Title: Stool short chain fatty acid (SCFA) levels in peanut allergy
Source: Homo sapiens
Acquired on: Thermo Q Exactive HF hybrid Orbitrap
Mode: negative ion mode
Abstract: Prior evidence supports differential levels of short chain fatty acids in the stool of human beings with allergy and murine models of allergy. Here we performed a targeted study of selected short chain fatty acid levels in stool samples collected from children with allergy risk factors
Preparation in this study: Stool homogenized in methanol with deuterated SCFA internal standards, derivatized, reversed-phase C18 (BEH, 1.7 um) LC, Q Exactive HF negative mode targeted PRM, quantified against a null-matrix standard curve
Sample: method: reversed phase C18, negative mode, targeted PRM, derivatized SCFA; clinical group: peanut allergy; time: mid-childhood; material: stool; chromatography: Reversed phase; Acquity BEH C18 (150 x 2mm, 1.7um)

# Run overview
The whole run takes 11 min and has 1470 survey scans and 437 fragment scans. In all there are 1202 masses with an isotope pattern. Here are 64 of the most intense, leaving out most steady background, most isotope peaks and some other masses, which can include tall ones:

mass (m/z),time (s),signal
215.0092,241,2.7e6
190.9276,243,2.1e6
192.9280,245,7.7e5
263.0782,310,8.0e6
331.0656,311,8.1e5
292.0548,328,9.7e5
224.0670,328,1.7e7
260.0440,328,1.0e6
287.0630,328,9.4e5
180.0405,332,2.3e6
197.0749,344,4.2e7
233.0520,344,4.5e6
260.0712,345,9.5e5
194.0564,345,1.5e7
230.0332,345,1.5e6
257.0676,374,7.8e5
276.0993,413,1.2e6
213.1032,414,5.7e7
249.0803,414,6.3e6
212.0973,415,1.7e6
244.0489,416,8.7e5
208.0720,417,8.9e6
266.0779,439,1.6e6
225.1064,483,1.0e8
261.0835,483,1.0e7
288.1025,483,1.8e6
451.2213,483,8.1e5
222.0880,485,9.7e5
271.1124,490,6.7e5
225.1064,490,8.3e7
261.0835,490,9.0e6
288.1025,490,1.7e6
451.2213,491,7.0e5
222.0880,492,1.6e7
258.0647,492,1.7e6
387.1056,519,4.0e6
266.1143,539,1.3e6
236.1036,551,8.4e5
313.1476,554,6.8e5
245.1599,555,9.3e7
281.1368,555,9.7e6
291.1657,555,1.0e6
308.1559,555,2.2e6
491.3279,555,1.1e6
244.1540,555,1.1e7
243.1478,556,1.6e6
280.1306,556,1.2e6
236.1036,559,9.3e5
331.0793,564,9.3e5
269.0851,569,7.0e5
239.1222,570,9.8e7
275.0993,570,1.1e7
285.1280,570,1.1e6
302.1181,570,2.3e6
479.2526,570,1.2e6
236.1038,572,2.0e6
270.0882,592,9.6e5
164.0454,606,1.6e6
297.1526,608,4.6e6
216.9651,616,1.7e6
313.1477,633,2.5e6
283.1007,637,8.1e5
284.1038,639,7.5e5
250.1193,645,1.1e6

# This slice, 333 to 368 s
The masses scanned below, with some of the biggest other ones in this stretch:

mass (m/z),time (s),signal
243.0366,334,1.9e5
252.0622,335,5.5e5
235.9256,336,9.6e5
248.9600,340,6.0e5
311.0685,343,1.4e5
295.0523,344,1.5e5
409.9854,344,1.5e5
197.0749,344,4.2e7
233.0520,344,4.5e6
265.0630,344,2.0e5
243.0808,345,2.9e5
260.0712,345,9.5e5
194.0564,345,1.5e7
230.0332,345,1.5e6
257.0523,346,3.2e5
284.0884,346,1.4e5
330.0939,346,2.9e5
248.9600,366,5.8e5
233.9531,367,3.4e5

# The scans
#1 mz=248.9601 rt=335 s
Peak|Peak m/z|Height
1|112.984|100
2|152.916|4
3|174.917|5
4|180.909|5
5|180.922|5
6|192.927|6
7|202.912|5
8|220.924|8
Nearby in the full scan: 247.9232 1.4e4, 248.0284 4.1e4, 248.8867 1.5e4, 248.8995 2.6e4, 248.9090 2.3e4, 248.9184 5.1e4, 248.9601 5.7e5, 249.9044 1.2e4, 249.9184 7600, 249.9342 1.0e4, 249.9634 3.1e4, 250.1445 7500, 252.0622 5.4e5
Likely inorganic or metal-containing ion. Estimated probability 0.80.

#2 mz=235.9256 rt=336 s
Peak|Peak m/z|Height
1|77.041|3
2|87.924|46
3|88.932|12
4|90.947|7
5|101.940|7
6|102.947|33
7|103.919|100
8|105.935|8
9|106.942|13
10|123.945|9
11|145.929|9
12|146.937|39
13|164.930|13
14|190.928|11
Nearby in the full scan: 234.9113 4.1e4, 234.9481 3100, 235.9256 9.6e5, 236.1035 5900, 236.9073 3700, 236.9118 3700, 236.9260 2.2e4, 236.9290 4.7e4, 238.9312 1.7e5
Likely inorganic or metal-containing ion. Estimated probability 0.80.

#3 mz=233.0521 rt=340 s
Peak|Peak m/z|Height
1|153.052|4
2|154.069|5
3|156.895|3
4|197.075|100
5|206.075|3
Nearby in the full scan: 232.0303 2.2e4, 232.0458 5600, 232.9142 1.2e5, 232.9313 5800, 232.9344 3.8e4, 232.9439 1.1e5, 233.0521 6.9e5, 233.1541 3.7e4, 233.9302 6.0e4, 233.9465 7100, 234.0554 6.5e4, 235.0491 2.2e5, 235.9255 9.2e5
Ion formula probably C9H14ClN2OS-. This scan alone may not settle the call. Estimated probability 0.83.
Peak formulas, by exact mass:
  154.069 C8H12NS- loss of CH2ClNO
  197.075 C9H13N2OS- loss of HCl

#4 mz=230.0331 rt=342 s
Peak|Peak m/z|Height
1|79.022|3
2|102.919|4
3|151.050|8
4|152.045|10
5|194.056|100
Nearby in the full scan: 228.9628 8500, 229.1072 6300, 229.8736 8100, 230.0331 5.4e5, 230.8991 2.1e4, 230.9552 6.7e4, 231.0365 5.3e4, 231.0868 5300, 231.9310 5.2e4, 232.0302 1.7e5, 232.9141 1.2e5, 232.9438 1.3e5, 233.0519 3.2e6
[M+Cl]- of C8H9N3O3; best candidate, uncertain: N'-(4-nitrophenyl)acetohydrazide, CC(=O)NNc1ccc([N+](=O)[O-])cc1. Estimated probability 0.54.
Candidates for C8H9N3O3 [M+Cl]-, with the chance of each:
  N'-(4-nitrophenyl)acetohydrazide, CC(=O)NNc1ccc([N+](=O)[O-])cc1, p=0.54
  something else, p=0.46
Peak formulas, by exact mass:
  152.045 C6H6N3O2- loss of C2H3ClO
  194.056 C8H8N3O3- loss of HCl

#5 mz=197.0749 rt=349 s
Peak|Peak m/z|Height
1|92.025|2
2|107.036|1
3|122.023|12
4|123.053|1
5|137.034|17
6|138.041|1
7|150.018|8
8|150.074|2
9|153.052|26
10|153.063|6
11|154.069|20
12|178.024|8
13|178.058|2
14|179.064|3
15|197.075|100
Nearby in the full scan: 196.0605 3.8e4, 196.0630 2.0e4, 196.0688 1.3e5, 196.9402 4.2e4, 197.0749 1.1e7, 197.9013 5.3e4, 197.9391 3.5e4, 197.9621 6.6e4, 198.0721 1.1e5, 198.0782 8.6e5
Elutes with scan 3, and together they fit one molecule, C9H14N2OS, as [M+Cl]- there and [M-H]- here. Going by this scan only: Precursor loses H2O to 179.064, HNCO to 154.069.

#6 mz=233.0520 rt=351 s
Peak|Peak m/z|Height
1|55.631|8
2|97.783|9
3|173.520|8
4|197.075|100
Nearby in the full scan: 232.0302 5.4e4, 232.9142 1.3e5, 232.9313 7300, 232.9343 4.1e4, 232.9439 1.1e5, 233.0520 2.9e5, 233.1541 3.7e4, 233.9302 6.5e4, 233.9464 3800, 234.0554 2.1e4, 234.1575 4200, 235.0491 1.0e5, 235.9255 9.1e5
Ion formula probably C9H14ClN2OS-. This scan alone may not settle the call. Estimated probability 0.83. The spectrum may be mixed.
Peak formulas, by exact mass:
  197.075 C9H13N2OS- loss of HCl

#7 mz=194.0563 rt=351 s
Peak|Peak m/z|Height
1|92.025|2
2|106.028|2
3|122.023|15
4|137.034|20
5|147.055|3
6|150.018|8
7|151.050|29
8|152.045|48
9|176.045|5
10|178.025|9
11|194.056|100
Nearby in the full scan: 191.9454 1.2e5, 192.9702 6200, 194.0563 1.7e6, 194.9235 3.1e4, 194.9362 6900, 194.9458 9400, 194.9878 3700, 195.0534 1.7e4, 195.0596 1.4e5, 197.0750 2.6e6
Elutes with scan 4, and together they fit one molecule, C8H9N3O3, as [M+Cl]- there and [M-H]- here. Tentatively N'-(4-nitrophenyl)acetohydrazide, CC(=O)NNc1ccc([N+](=O)[O-])cc1 or a related isomer (C8H9N3O3, [M-H]-). Estimated probability 0.51.
Candidates for C8H9N3O3 [M-H]-, with the chance of each:
  N'-(4-nitrophenyl)acetohydrazide, CC(=O)NNc1ccc([N+](=O)[O-])cc1, p=0.33
  something else, p=0.67
Peak formulas, by exact mass:
  92.025 C4H2N3-
  122.023 C6H4NO2- loss of C2H4N2O
  137.034 C6H5N2O2- loss of C2H3NO
  150.018 C7H4NO3- loss of CH4N2
  151.050 C7H7N2O2- loss of HNCO
  152.045 C6H6N3O2- loss of C2H2O
  176.045 C8H6N3O2- loss of H2O
  178.025 C7H4N3O3- loss of CH4
  194.056 precursor

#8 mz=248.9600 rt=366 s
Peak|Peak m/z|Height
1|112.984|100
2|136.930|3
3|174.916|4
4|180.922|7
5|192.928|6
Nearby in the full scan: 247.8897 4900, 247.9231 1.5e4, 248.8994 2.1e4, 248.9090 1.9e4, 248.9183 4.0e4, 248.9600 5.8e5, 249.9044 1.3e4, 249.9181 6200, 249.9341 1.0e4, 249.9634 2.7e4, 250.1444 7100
Likely inorganic or metal-containing ion. Estimated probability 0.80.

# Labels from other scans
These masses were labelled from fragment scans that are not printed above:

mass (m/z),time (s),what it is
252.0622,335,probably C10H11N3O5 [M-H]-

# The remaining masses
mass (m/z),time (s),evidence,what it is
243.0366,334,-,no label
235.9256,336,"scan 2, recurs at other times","probably an inorganic or metal-containing ion (perhaps background, or a peak's tail)"
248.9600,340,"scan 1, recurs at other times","probably an inorganic or metal-containing ion (perhaps background, or a peak's tail)"
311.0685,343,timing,probably [M+CF3COO]- of the molecule that gives 233.0520 (tentatively C9H14N2OS)
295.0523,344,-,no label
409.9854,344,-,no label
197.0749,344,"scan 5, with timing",probably [M-H]- of the molecule that gives 233.0520 (tentatively C9H14N2OS)
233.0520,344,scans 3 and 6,"tentatively C9H14ClN2OS-, which with 197.0749, 243.0808, 260.0712, 265.0630 and 311.0685 fits [M+Cl]- of C9H14N2OS"
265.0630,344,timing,probably [M-H+HCOONa]- of the molecule that gives 233.0520 (tentatively C9H14N2OS)
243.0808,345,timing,probably [M+HCOO]- of the molecule that gives 233.0520 (tentatively C9H14N2OS)
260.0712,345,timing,probably [M+NO3]- of the molecule that gives 233.0520 (tentatively C9H14N2OS)
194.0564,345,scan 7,"tentatively N'-(4-nitrophenyl)acetohydrazide or an isomer, C8H9N3O3 [M-H]-"
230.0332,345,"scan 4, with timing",probably [M+Cl]- of the molecule that gives 194.0564 (tentatively N'-(4-nitrophenyl)acetohydrazide or an isomer)
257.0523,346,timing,probably [M+NO3]- of the molecule that gives 194.0564 (tentatively N'-(4-nitrophenyl)acetohydrazide or an isomer)
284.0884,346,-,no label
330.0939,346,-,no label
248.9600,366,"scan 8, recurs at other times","probably an inorganic or metal-containing ion (perhaps background, or a peak's tail)"
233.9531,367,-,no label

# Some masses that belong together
- At 344 s, 6 masses probably come from one molecule, C9H14N2OS: 233.0520 [M+Cl]-, 197.0749 [M-H]-, 243.0808 [M+HCOO]-, 260.0712 [M+NO3]-, 265.0630 [M-H+HCOONa]- and 311.0685 [M+CF3COO]-.
- At 345 s, 3 masses probably come from one molecule, tentatively N'-(4-nitrophenyl)acetohydrazide or an isomer (C8H9N3O3): 194.0564 [M-H]-, 230.0332 [M+Cl]- and 257.0523 [M+NO3]-.